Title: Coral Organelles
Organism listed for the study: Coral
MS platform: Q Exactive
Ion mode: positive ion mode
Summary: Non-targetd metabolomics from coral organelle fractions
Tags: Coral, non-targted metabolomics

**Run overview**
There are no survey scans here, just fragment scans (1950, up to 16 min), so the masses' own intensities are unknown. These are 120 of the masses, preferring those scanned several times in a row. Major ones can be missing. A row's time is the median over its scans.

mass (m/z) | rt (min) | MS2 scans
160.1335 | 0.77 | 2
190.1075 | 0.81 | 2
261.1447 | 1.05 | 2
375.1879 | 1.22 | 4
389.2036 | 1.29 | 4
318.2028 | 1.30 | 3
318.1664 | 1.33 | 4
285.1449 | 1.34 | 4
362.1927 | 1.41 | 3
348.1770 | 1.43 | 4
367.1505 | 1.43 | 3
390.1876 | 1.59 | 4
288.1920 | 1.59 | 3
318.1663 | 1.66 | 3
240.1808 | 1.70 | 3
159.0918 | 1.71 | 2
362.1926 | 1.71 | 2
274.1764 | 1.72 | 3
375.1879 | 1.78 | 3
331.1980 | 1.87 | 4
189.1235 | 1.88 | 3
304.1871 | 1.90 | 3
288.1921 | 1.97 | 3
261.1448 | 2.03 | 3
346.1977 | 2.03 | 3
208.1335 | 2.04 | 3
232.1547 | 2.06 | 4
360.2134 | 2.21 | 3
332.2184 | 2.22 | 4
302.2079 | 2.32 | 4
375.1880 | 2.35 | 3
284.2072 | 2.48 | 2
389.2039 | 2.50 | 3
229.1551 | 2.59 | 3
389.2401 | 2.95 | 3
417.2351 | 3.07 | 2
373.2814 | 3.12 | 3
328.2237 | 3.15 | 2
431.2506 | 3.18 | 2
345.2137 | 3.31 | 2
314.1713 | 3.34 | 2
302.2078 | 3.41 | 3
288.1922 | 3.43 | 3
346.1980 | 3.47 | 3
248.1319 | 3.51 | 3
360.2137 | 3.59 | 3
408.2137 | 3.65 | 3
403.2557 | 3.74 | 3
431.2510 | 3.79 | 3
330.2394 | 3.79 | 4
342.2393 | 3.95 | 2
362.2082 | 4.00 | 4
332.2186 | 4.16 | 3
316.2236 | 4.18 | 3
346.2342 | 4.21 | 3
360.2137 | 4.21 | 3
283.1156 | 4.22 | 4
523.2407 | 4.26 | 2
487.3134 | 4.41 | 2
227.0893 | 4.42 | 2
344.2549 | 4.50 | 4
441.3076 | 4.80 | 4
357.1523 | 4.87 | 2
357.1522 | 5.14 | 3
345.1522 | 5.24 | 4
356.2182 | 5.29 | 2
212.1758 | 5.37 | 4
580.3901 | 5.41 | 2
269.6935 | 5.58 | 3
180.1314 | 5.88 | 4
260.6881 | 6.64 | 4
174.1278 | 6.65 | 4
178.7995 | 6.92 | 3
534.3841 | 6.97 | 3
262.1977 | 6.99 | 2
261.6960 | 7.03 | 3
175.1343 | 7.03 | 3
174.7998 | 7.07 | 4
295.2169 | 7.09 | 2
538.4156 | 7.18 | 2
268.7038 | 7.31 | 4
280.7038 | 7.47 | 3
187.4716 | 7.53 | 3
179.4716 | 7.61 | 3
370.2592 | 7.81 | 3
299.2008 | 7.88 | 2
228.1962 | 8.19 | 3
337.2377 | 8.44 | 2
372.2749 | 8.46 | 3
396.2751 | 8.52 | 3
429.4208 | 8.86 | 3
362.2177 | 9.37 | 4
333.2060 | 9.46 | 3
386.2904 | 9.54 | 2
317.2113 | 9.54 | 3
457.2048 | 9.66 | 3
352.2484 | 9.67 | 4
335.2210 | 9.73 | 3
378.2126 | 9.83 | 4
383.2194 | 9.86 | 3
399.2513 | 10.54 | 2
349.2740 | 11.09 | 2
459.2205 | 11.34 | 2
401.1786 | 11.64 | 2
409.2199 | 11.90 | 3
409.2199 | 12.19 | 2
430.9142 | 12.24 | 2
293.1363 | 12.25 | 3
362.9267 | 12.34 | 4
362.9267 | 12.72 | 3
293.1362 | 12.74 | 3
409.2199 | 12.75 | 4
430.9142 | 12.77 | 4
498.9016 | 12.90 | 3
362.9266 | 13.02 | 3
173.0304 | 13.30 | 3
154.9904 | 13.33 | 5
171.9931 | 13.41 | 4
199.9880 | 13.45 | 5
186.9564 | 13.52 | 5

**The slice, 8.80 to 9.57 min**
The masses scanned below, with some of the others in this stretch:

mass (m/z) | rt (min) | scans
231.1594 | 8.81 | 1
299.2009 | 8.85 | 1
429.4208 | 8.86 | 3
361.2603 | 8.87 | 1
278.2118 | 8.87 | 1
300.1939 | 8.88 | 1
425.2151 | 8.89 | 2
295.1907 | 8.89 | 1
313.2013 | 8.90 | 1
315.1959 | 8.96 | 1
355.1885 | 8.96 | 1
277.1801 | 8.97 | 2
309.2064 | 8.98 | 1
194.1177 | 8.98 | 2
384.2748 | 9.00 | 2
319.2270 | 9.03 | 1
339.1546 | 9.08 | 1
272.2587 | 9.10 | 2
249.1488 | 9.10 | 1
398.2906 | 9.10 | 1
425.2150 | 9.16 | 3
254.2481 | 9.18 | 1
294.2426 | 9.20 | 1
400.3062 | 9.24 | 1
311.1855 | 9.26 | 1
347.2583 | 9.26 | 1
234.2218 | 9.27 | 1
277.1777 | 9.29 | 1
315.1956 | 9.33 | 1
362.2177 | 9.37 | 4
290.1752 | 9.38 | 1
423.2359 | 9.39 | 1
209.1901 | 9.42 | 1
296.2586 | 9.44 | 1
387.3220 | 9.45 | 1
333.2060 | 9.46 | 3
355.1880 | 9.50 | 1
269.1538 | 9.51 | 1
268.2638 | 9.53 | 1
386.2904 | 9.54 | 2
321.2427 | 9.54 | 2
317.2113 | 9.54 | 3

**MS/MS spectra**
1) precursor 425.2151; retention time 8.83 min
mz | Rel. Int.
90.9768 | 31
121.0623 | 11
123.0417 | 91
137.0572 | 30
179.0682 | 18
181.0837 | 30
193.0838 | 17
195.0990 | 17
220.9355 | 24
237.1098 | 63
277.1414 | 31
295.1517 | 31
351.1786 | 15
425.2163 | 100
Likely formula C20H34O8 ([M+Na]+, ion C20H34NaO8+). Confidence 0.93.
Assigned peaks:
121.0623 = C6H10NaO+
123.0417 = C5H8NaO2+
137.0572 = C6H10NaO2+
179.0682 = C8H12NaO3+
181.0837 = C8H14NaO3+
193.0838 = C9H14NaO3+
195.0990 = C9H16NaO3+
237.1098 = C11H18NaO4+ (C9H16O4 lost)
277.1414 = C14H22NaO4+ (C6H12O4 lost)
295.1517 = C14H24NaO5+ (C6H10O3 lost)
351.1786 = C17H28NaO6+ (C3H6O2 lost)
425.2163 = C20H34NaO8+ precursor

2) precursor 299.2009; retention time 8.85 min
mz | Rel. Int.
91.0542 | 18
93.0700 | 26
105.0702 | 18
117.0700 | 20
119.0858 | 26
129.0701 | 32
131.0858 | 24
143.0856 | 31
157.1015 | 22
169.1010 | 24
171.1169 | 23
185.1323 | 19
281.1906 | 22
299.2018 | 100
Ion formula C20H27O2+; adduct and structure open. Confidence 1.00.
Assigned peaks:
91.0542 = C7H7+
93.0700 = C7H9+
105.0702 = C8H9+ (C12H18O2 lost)
117.0700 = C9H9+ (C11H18O2 lost)
119.0858 = C9H11+ (C11H16O2 lost)
129.0701 = C10H9+ (C10H18O2 lost)
131.0858 = C10H11+ (C10H16O2 lost)
143.0856 = C11H11+ (C9H16O2 lost)
157.1015 = C12H13+ (C8H14O2 lost)
169.1010 = C13H13+ (C7H14O2 lost)
171.1169 = C13H15+ (C7H12O2 lost)
185.1323 = C14H17+ (C6H10O2 lost)
281.1906 = C20H25O+ (H2O lost)
299.2018 = C20H27O2+ precursor

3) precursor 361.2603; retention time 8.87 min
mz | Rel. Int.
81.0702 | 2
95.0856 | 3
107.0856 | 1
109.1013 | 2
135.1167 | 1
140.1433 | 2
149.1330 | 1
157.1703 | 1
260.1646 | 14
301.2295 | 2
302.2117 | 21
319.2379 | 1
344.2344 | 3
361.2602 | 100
Ion formula C20H33N4O2+; adduct and structure open. Confidence 0.94.
Assigned peaks:
81.0702 = C6H9+
95.0856 = C7H11+
107.0856 = C8H11+
109.1013 = C8H13+
135.1167 = C10H15+
140.1433 = C9H18N+
149.1330 = C11H17+
157.1703 = C9H21N2+
260.1646 = C16H22NO2+ (C4H11N3 lost)
302.2117 = C19H28NO2+ (CH5N3 lost)
319.2379 = C19H31N2O2+ (CH2N2 lost)
344.2344 = C20H30N3O2+ (NH3 lost)
361.2602 = C20H33N4O2+ precursor

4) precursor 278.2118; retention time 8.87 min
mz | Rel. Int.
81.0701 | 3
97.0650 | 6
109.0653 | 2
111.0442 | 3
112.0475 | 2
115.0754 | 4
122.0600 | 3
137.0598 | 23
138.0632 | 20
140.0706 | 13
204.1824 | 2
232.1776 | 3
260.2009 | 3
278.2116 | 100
Ion formula C17H28NO2+; adduct and structure open. Confidence 0.97.
Assigned peaks:
81.0701 = C6H9+ (C11H19NO2 lost)
97.0650 = C6H9O+ (C11H19NO lost)
109.0653 = C7H9O+ (C10H19NO lost)
111.0442 = C6H7O2+ (C11H21N lost)
115.0754 = C6H11O2+ (C11H17N lost)
122.0600 = C7H8NO+ (C10H20O lost)
137.0598 = C8H9O2+ (C9H19N lost)
140.0706 = C7H10NO2+ (C10H18 lost)
260.2009 = C17H26NO+ (H2O lost)
278.2116 = C17H28NO2+ precursor

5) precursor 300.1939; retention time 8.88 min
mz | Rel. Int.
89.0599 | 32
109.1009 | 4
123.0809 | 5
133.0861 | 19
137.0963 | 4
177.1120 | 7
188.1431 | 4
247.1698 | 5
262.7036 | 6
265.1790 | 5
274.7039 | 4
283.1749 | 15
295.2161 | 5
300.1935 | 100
Ion formula C17H27NNaO2+; adduct and structure open. Another ion of the same compound would help confirm this. Confidence 0.95.
Assigned peaks:
109.1009 = C8H13+ (C9H14NNaO2 lost)
123.0809 = C8H11O+ (C9H16NNaO lost)
137.0963 = C9H13O+ (C8H14NNaO lost)
188.1431 = C13H18N+ (C4H9NaO2 lost)
247.1698 = C16H23O2+ (CH4NNa lost)
300.1935 = C17H27NNaO2+ precursor

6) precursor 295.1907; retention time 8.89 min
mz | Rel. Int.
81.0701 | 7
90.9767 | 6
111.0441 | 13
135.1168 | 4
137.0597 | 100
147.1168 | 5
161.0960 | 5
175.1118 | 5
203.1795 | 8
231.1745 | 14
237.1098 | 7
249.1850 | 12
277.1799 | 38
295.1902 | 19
Ion formula C17H27O4+; adduct and structure open. Confidence 0.99.
Assigned peaks:
81.0701 = C6H9+
111.0441 = C6H7O2+ (C11H20O2 lost)
135.1168 = C10H15+ (C7H12O4 lost)
137.0597 = C8H9O2+ (C9H18O2 lost)
147.1168 = C11H15+ (C6H12O4 lost)
161.0960 = C11H13O+ (C6H14O3 lost)
175.1118 = C12H15O+ (C5H12O3 lost)
203.1795 = C15H23+ (C2H4O4 lost)
231.1745 = C16H23O+ (CH2O2 + H2O lost)
249.1850 = C16H25O2+ (CH2O2 lost)
277.1799 = C17H25O3+ (H2O lost)
295.1902 = C17H27O4+ precursor

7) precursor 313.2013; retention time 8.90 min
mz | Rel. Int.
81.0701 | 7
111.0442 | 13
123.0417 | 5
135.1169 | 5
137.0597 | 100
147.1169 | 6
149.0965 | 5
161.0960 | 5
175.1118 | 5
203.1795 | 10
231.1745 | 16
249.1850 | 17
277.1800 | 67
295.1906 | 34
Ion formula C17H29O5+; adduct and structure open. Confidence 0.99.
Assigned peaks:
81.0701 = C6H9+
111.0442 = C6H7O2+
135.1169 = C10H15+ (C7H14O5 lost)
137.0597 = C8H9O2+ (C9H20O3 lost)
147.1169 = C11H15+ (C6H14O5 lost)
149.0965 = C10H13O+ (C7H16O4 lost)
161.0960 = C11H13O+
203.1795 = C15H23+ (C2H6O5 lost)
231.1745 = C16H23O+
249.1850 = C16H25O2+ (CH2O2 + H2O lost)
277.1800 = C17H25O3+ (2 H2O lost)
295.1906 = C17H27O4+ (H2O lost)

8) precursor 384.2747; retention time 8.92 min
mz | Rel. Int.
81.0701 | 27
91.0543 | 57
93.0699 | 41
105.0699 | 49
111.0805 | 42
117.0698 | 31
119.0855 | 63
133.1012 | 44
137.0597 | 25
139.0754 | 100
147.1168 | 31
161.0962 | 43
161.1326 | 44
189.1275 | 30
Ion formula C21H38NO5+; adduct and structure open. Confidence 0.99.
Assigned peaks:
81.0701 = C6H9+
91.0543 = C7H7+
93.0699 = C7H9+
105.0699 = C8H9+
111.0805 = C7H11O+
117.0698 = C9H9+
119.0855 = C9H11+
133.1012 = C10H13+
137.0597 = C8H9O2+
139.0754 = C8H11O2+
147.1168 = C11H15+
161.0962 = C11H13O+
161.1326 = C12H17+
189.1275 = C13H17O+

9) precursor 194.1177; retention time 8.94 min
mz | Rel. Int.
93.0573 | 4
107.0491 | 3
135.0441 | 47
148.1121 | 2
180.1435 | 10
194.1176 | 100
Ion formula C11H16NO2+; adduct and structure open. Confidence 1.00.
Assigned peaks:
107.0491 = C7H7O+ (C4H9NO lost)
135.0441 = C8H7O2+ (C3H9N lost)
148.1121 = C10H14N+ (CH2O2 lost)
194.1176 = C11H16NO2+ precursor

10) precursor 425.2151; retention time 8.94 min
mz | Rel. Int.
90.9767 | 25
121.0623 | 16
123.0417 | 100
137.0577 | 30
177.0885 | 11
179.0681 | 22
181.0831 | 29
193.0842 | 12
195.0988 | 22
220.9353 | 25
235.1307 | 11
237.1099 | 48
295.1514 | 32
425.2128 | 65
Likely formula C20H34O8 ([M+Na]+, ion C20H34NaO8+). Confidence 0.93.
Assigned peaks:
121.0623 = C6H10NaO+
123.0417 = C5H8NaO2+
137.0577 = C6H10NaO2+
177.0885 = C9H14NaO2+
179.0681 = C8H12NaO3+
181.0831 = C8H14NaO3+
193.0842 = C9H14NaO3+
195.0988 = C9H16NaO3+
235.1307 = C12H20NaO3+ (C8H14O5 lost)
237.1099 = C11H18NaO4+ (C9H16O4 lost)
295.1514 = C14H24NaO5+ (C6H10O3 lost)
425.2128 = C20H34NaO8+ precursor

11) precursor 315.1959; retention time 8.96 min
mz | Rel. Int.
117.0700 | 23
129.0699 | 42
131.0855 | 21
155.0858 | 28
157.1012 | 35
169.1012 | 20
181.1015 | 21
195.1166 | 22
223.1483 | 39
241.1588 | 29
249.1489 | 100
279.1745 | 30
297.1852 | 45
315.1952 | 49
Ion formula C20H27O3+; adduct and structure open. Confidence 1.00.
Assigned peaks:
117.0700 = C9H9+ (C11H18O3 lost)
129.0699 = C10H9+ (C10H18O3 lost)
131.0855 = C10H11+ (C10H16O3 lost)
155.0858 = C12H11+ (C8H16O3 lost)
157.1012 = C12H13+ (C8H14O3 lost)
169.1012 = C13H13+ (C7H14O3 lost)
181.1015 = C14H13+ (C6H14O3 lost)
195.1166 = C15H15+ (C5H12O3 lost)
223.1483 = C17H19+ (C3H8O3 lost)
241.1588 = C17H21O+ (C3H6O2 lost)
249.1489 = C15H21O3+ (C5H6 lost)
279.1745 = C20H23O+ (2 H2O lost)
297.1852 = C20H25O2+ (H2O lost)
315.1952 = C20H27O3+ precursor

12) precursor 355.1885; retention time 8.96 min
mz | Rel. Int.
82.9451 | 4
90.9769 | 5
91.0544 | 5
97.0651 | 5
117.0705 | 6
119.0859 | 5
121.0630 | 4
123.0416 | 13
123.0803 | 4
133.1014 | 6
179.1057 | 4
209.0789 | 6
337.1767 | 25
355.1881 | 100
Likely formula C20H28O4 ([M+Na]+, ion C20H28NaO4+). Confidence 0.80.
Assigned peaks:
91.0544 = C7H7+
97.0651 = C6H9O+
117.0705 = C9H9+
119.0859 = C9H11+
121.0630 = C6H10NaO+
123.0416 = C5H8NaO2+
123.0803 = C8H11O+
133.1014 = C10H13+
209.0789 = C9H14NaO4+ (C11H14 lost)
337.1767 = C20H26NaO3+ (H2O lost)
355.1881 = C20H28NaO4+ precursor

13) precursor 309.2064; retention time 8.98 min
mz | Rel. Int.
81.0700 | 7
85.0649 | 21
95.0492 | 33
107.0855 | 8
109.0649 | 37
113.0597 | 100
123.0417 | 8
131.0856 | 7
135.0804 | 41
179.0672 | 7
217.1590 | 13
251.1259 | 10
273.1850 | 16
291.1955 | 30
Ion formula C18H29O4+; adduct and structure open. Confidence 0.97.
Assigned peaks:
81.0700 = C6H9+
85.0649 = C5H9O+
95.0492 = C6H7O+
107.0855 = C8H11+
109.0649 = C7H9O+
113.0597 = C6H9O2+ (C12H20O2 lost)
131.0856 = C10H11+ (C8H18O4 lost)
135.0804 = C9H11O+ (C9H18O3 lost)
217.1590 = C15H21O+ (C3H8O3 lost)
273.1850 = C18H25O2+ (2 H2O lost)
291.1955 = C18H27O3+ (H2O lost)

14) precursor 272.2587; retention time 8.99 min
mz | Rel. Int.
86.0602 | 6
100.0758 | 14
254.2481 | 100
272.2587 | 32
Likely formula C16H33NO2 ([M+H]+, ion C16H34NO2+). Confidence 0.80.
Structure candidates for C16H33NO2 [M+H]+, most likely first:
CCCCCCCCCCCCN1CCOC(O)C1 (in silico), p=0.11
something else, p=0.89
Assigned peaks:
86.0602 = C4H8NO+ (C12H26O lost)
100.0758 = C5H10NO+ (C11H24O lost)
254.2481 = C16H32NO+ (H2O lost)
272.2587 = C16H34NO2+ precursor

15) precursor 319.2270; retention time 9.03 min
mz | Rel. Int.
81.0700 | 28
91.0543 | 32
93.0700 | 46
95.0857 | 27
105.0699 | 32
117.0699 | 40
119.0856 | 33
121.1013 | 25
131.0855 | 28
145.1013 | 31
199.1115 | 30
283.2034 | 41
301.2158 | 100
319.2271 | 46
Ion formula C20H31O3+; adduct and structure open. Confidence 1.00.
Assigned peaks:
81.0700 = C6H9+
91.0543 = C7H7+
93.0700 = C7H9+
95.0857 = C7H11+
105.0699 = C8H9+
117.0699 = C9H9+
119.0856 = C9H11+
121.1013 = C9H13+ (C11H18O3 lost)
131.0855 = C10H11+ (C10H20O3 lost)
145.1013 = C11H13+ (C9H18O3 lost)
301.2158 = C20H29O2+ (H2O lost)
319.2271 = C20H31O3+ precursor

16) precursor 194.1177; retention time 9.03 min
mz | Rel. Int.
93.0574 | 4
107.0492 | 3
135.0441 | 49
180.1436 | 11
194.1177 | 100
Ion formula C11H16NO2+; adduct and structure open. Confidence 1.00.
Assigned peaks:
107.0492 = C7H7O+ (C4H9NO lost)
135.0441 = C8H7O2+ (C3H9N lost)
194.1177 = C11H16NO2+ precursor

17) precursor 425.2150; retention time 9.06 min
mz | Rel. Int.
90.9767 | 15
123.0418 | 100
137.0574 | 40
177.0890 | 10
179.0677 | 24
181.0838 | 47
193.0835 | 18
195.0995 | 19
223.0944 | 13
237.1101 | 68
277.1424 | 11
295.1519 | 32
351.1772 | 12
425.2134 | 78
Likely formula C20H34O8 ([M+Na]+, ion C20H34NaO8+). Confidence 0.90.
Assigned peaks:
123.0418 = C5H8NaO2+
137.0574 = C6H10NaO2+
177.0890 = C9H14NaO2+
179.0677 = C8H12NaO3+
181.0838 = C8H14NaO3+
193.0835 = C9H14NaO3+
195.0995 = C9H16NaO3+
223.0944 = C10H16NaO4+
237.1101 = C11H18NaO4+ (C9H16O4 lost)
295.1519 = C14H24NaO5+ (C6H10O3 lost)
351.1772 = C17H28NaO6+ (C3H6O2 lost)
425.2134 = C20H34NaO8+ precursor

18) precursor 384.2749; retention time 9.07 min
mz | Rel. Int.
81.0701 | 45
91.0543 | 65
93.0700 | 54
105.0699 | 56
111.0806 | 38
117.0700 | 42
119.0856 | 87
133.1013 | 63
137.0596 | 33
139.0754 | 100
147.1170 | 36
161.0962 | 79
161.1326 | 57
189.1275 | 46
Ion formula C21H38NO5+; adduct and structure open. Confidence 0.99.
Assigned peaks:
81.0701 = C6H9+
91.0543 = C7H7+
93.0700 = C7H9+
105.0699 = C8H9+
111.0806 = C7H11O+
117.0700 = C9H9+
119.0856 = C9H11+
133.1013 = C10H13+
137.0596 = C8H9O2+
139.0754 = C8H11O2+
147.1170 = C11H15+
161.0962 = C11H13O+
161.1326 = C12H17+
189.1275 = C13H17O+

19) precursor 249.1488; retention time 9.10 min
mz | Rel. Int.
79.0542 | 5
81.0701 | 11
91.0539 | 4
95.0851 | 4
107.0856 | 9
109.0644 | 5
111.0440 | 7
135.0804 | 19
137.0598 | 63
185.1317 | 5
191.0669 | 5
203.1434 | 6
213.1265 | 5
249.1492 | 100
Likely formula C15H20O3 ([M+H]+, ion C15H21O3+). Confidence 0.79.
Assigned peaks:
79.0542 = C6H7+ (C9H14O3 lost)
81.0701 = C6H9+ (C9H12O3 lost)
91.0539 = C7H7+ (C8H14O3 lost)
95.0851 = C7H11+ (C8H10O3 lost)
107.0856 = C8H11+ (C7H10O3 lost)
109.0644 = C7H9O+ (C8H12O2 lost)
111.0440 = C6H7O2+ (C9H14O lost)
135.0804 = C9H11O+ (C6H10O2 lost)
137.0598 = C8H9O2+ (C7H12O lost)
185.1317 = C14H17+ (CH2O2 + H2O lost)
203.1434 = C14H19O+ (CH2O2 lost)
249.1492 = C15H21O3+ precursor

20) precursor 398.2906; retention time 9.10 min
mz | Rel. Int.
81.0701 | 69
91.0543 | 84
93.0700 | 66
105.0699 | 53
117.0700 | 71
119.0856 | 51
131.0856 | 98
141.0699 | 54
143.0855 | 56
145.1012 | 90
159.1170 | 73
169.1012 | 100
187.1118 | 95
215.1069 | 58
Ion formula C22H40NO5+; adduct and structure open. Confidence 1.00.
Assigned peaks:
81.0701 = C6H9+
91.0543 = C7H7+
93.0700 = C7H9+
105.0699 = C8H9+
117.0700 = C9H9+
119.0856 = C9H11+
131.0856 = C10H11+
141.0699 = C11H9+
143.0855 = C11H11+
145.1012 = C11H13+
159.1170 = C12H15+
169.1012 = C13H13+
187.1118 = C13H15O+
215.1069 = C14H15O2+

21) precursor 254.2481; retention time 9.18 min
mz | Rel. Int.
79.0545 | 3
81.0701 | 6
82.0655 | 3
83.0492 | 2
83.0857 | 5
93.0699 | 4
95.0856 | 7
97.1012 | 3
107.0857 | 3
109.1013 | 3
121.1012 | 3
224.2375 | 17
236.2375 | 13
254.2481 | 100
Elutes with scan 14, and together they fit one molecule, C16H33NO2, as [M+H]+ there and [M+H-H2O]+ here. So this ion is probably C16H32NO+.
Assigned peaks:
79.0545 = C6H7+
81.0701 = C6H9+ (C10H23NO lost)
83.0857 = C6H11+ (C10H21NO lost)
93.0699 = C7H9+
95.0856 = C7H11+ (C9H21NO lost)
97.1012 = C7H13+ (C9H19NO lost)
107.0857 = C8H11+
109.1013 = C8H13+ (C8H19NO lost)
121.1012 = C9H13+
224.2375 = C15H30N+ (CH2O lost)
236.2375 = C16H30N+ (H2O lost)
254.2481 = C16H32NO+ precursor

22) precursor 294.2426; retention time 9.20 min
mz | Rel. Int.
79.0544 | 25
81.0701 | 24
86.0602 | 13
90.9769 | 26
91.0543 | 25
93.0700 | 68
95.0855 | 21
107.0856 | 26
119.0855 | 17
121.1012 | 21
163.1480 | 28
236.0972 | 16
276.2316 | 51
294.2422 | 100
Ion formula C18H32NO2+; adduct and structure open. Confidence 1.00.
Assigned peaks:
79.0544 = C6H7+
81.0701 = C6H9+
86.0602 = C4H8NO+
91.0543 = C7H7+
93.0700 = C7H9+
95.0855 = C7H11+ (C11H21NO2 lost)
107.0856 = C8H11+ (C10H21NO2 lost)
119.0855 = C9H11+ (C9H21NO2 lost)
121.1012 = C9H13+ (C9H19NO2 lost)
163.1480 = C12H19+ (C6H13NO2 lost)
276.2316 = C18H30NO+ (H2O lost)
294.2422 = C18H32NO2+ precursor

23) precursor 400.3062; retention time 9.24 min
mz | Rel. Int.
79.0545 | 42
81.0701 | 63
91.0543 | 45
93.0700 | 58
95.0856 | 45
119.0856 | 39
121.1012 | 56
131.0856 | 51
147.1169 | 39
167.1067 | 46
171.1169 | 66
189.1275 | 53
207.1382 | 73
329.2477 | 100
A weak lead: FA 22:3;O3, C22H38O5, [M+NH4]+. Confidence 0.51.
Assigned peaks:
79.0545 = C6H7+
81.0701 = C6H9+
91.0543 = C7H7+
93.0700 = C7H9+
95.0856 = C7H11+
119.0856 = C9H11+
121.1012 = C9H13+
131.0856 = C10H11+
147.1169 = C11H15+
167.1067 = C10H15O2+
171.1169 = C13H15+
189.1275 = C13H17O+
207.1382 = C13H19O2+
329.2477 = C22H33O2+

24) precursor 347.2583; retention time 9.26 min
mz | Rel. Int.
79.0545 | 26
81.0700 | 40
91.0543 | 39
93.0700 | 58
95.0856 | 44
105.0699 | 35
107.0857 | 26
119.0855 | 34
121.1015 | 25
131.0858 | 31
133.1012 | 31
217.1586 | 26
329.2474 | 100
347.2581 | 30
Appears at about the same time as scan 23, and the two masses fit one molecule, C22H38O5, as [M+NH4]+ there and [M+H-2H2O]+ here. The ion is then C22H35O3+.
Assigned peaks:
79.0545 = C6H7+
81.0700 = C6H9+
91.0543 = C7H7+
93.0700 = C7H9+
95.0856 = C7H11+
105.0699 = C8H9+
107.0857 = C8H11+
119.0855 = C9H11+
121.1015 = C9H13+
131.0858 = C10H11+
133.1012 = C10H13+
217.1586 = C15H21O+ (C7H14O2 lost)
329.2474 = C22H33O2+ (H2O lost)
347.2581 = C22H35O3+ precursor

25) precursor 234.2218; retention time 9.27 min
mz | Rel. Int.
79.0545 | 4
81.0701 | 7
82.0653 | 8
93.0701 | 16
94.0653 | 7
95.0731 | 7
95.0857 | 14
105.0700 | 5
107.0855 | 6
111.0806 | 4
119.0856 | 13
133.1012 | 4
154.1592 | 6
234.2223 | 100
Ion formula C16H28N+; adduct and structure open. Confidence 0.99.
Assigned peaks:
79.0545 = C6H7+ (C10H21N lost)
81.0701 = C6H9+ (C10H19N lost)
82.0653 = C5H8N+ (C11H20 lost)
93.0701 = C7H9+ (C9H19N lost)
94.0653 = C6H8N+ (C10H20 lost)
95.0857 = C7H11+ (C9H17N lost)
105.0700 = C8H9+ (C8H19N lost)
107.0855 = C8H11+ (C8H17N lost)
119.0856 = C9H11+ (C7H17N lost)
133.1012 = C10H13+ (C6H15N lost)
154.1592 = C10H20N+ (C6H8 lost)
234.2223 = C16H28N+ precursor

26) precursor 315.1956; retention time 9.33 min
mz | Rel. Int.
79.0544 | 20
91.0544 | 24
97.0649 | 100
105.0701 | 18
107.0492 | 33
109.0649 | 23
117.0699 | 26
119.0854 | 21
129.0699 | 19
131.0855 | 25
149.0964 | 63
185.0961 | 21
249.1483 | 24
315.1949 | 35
Ion formula C20H27O3+; adduct and structure open. Confidence 1.00.
Assigned peaks:
79.0544 = C6H7+
91.0544 = C7H7+
97.0649 = C6H9O+
105.0701 = C8H9+
107.0492 = C7H7O+
109.0649 = C7H9O+
117.0699 = C9H9+ (C11H18O3 lost)
119.0854 = C9H11+ (C11H16O3 lost)
129.0699 = C10H9+ (C10H18O3 lost)
131.0855 = C10H11+ (C10H16O3 lost)
149.0964 = C10H13O+ (C10H14O2 lost)
185.0961 = C13H13O+ (C7H14O2 lost)
249.1483 = C15H21O3+ (C5H6 lost)
315.1949 = C20H27O3+ precursor

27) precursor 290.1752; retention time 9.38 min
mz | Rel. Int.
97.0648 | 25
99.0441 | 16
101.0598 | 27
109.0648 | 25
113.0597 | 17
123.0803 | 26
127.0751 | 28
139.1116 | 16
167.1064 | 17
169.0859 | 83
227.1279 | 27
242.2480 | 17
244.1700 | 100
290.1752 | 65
Ion formula C17H24NO3+; adduct and structure open. Confidence 0.99.
Assigned peaks:
97.0648 = C6H9O+ (C11H15NO2 lost)
99.0441 = C5H7O2+ (C12H17NO lost)
101.0598 = C5H9O2+ (C12H15NO lost)
109.0648 = C7H9O+ (C10H15NO2 lost)
113.0597 = C6H9O2+ (C11H15NO lost)
123.0803 = C8H11O+ (C9H13NO2 lost)
127.0751 = C7H11O2+ (C10H13NO lost)
139.1116 = C9H15O+ (C8H9NO2 lost)
167.1064 = C10H15O2+ (C7H9NO lost)
169.0859 = C9H13O3+ (C8H11N lost)
244.1700 = C16H22NO+ (CH2O2 lost)
290.1752 = C17H24NO3+ precursor

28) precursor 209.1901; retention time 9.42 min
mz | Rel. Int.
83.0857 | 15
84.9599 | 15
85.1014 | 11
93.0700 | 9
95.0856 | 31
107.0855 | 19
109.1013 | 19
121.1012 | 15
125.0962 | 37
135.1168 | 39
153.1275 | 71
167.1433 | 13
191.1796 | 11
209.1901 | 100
Ion formula C14H25O+; adduct and structure open. Confidence 1.00.
Assigned peaks:
83.0857 = C6H11+ (C8H14O lost)
85.1014 = C6H13+ (C8H12O lost)
93.0700 = C7H9+ (C7H16O lost)
95.0856 = C7H11+ (C7H14O lost)
107.0855 = C8H11+ (C6H14O lost)
109.1013 = C8H13+ (C6H12O lost)
121.1012 = C9H13+ (C5H12O lost)
125.0962 = C8H13O+ (C6H12 lost)
135.1168 = C10H15+ (C4H10O lost)
153.1275 = C10H17O+ (C4H8 lost)
167.1433 = C11H19O+ (C3H6 lost)
191.1796 = C14H23+ (H2O lost)
209.1901 = C14H25O+ precursor

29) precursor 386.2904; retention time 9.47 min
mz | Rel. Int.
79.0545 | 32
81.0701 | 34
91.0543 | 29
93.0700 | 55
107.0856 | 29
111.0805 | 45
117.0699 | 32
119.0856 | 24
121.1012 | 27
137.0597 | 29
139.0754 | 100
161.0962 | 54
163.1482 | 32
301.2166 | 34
Ion formula C21H40NO5+; adduct and structure open. Confidence 1.00. Class: Fatty Acyls.
Assigned peaks:
79.0545 = C6H7+
81.0701 = C6H9+
91.0543 = C7H7+
93.0700 = C7H9+
107.0856 = C8H11+
111.0805 = C7H11O+
117.0699 = C9H9+
119.0856 = C9H11+
121.1012 = C9H13+
137.0597 = C8H9O2+
139.0754 = C8H11O2+
161.0962 = C11H13O+
163.1482 = C12H19+
301.2166 = C20H29O2+

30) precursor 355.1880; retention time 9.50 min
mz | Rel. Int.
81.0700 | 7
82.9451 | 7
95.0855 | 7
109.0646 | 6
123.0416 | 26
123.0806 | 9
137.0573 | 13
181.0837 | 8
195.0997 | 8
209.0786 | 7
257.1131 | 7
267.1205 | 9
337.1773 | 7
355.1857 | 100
Losses from the precursor: H2O to 337.1773. By mass alone: 123.0806 C8H11O+, 109.0646 C7H9O+, 95.0855 C7H11+, 81.0700 C6H9+. Formula candidates: C20H28NaO4+, score 0.13.

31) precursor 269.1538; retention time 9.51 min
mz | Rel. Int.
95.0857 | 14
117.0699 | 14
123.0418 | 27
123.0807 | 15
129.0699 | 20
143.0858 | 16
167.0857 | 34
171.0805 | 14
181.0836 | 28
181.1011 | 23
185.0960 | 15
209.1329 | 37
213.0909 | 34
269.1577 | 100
Losses from the precursor: C4H8 to 213.0909, C2H4O2 to 209.1329. Formula candidates: C18H21O2+, score 0.79. Assuming C18H21O2+: assigned product ions: 213.0909 C14H13O2+, 209.1329 C16H17+, 185.0960 C13H13O+, 181.1011 C14H13+, 171.0805 C12H11O+, 167.0857 C13H11+, 143.0858 C11H11+, 129.0699 C10H9+, 123.0807 C8H11O+, 117.0699 C9H9+, 95.0857 C7H11+.

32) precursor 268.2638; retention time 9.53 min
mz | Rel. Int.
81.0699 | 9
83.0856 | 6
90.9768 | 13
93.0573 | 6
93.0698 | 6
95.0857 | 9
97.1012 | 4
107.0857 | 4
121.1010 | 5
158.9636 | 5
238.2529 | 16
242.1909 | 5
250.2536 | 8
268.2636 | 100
Ion formula C17H34NO+; adduct and structure open. Confidence 0.99.
Assigned peaks:
81.0699 = C6H9+ (C11H25NO lost)
83.0856 = C6H11+ (C11H23NO lost)
93.0698 = C7H9+
95.0857 = C7H11+ (C10H23NO lost)
97.1012 = C7H13+ (C10H21NO lost)
107.0857 = C8H11+
121.1010 = C9H13+
238.2529 = C16H32N+ (CH2O lost)
250.2536 = C17H32N+ (H2O lost)
268.2636 = C17H34NO+ precursor

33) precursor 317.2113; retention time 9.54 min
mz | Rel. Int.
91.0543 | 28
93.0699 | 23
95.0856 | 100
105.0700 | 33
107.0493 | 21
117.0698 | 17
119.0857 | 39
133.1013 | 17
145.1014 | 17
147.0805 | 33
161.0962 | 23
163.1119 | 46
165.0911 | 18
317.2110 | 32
Ion formula C20H29O3+; adduct and structure open. Confidence 1.00.
Assigned peaks:
91.0543 = C7H7+
93.0699 = C7H9+
95.0856 = C7H11+
105.0700 = C8H9+
107.0493 = C7H7O+
117.0698 = C9H9+
119.0857 = C9H11+ (C11H18O3 lost)
133.1013 = C10H13+ (C10H16O3 lost)
145.1014 = C11H13+ (C9H16O3 lost)
147.0805 = C10H11O+ (C10H18O2 lost)
161.0962 = C11H13O+ (C9H16O2 lost)
163.1119 = C11H15O+ (C9H14O2 lost)
165.0911 = C10H13O2+ (C10H16O lost)
317.2110 = C20H29O3+ precursor

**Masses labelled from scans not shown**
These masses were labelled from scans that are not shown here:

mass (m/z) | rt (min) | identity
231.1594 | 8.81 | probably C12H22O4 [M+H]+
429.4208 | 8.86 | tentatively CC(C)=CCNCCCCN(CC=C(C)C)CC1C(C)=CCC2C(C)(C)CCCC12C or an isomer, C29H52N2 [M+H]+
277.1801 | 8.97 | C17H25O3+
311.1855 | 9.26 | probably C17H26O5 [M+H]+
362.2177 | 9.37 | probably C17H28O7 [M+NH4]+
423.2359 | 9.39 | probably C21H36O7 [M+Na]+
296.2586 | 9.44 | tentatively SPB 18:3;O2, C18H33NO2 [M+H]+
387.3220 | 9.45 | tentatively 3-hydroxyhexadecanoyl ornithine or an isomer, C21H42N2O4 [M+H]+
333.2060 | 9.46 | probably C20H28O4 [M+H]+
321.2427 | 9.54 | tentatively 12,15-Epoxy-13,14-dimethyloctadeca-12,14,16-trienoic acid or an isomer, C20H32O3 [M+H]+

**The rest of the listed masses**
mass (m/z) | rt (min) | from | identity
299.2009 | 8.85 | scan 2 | C20H27O2+
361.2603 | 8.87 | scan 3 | C20H33N4O2+
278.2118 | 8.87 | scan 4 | C17H28NO2+
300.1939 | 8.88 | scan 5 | probably C17H27NNaO2+
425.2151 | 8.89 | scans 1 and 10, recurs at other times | probably C20H34O8 [M+Na]+ (perhaps background, or a peak's tail)
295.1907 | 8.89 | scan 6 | C17H27O4+
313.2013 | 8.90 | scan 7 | C17H29O5+
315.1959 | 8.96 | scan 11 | C20H27O3+
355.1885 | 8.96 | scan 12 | probably C20H28O4 [M+Na]+
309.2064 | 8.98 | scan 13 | C18H29O4+
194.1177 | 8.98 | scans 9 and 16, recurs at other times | C11H16NO2+ (perhaps background, or a peak's tail)
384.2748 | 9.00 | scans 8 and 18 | C21H38NO5+
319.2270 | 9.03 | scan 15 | C20H31O3+
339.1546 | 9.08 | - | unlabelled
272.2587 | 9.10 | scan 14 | probably C16H33NO2 [M+H]+
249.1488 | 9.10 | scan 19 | probably C15H20O3 [M+H]+
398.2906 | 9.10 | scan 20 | C22H40NO5+
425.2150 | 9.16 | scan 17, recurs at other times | probably C20H34O8 [M+Na]+ (perhaps background, or a peak's tail)
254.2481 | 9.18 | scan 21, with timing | probably [M+H-H2O]+ of the molecule that gives 272.2587 (C16H33NO2)
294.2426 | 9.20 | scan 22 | C18H32NO2+
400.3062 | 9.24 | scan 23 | tentatively FA 22:3;O3, C22H38O5 [M+NH4]+
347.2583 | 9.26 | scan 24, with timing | probably [M+H-2H2O]+ of the molecule that gives 400.3062 (tentatively FA 22:3;O3)
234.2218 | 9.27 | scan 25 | C16H28N+
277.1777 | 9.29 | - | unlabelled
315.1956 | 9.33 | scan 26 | C20H27O3+
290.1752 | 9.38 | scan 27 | C17H24NO3+
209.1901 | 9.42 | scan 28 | C14H25O+
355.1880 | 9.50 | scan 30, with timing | probably [M+Na]+ of the molecule that gives 333.2060 (C20H28O4)
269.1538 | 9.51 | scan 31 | unlabelled
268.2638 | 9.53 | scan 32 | C17H34NO+
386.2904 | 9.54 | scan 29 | C21H40NO5+
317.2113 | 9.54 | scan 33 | C20H29O3+

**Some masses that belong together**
- At 9.10 min, 2 masses probably come from one molecule, C16H33NO2: 272.2587 [M+H]+ and 254.2481 [M+H-H2O]+.
- At 9.24 min, 2 masses probably come from one molecule, tentatively FA 22:3;O3 (C22H38O5): 400.3062 [M+NH4]+ and 347.2583 [M+H-2H2O]+.
- At 9.46 min, 2 masses probably come from one molecule, C20H28O4: 333.2060 [M+H]+ and 355.1880 [M+Na]+.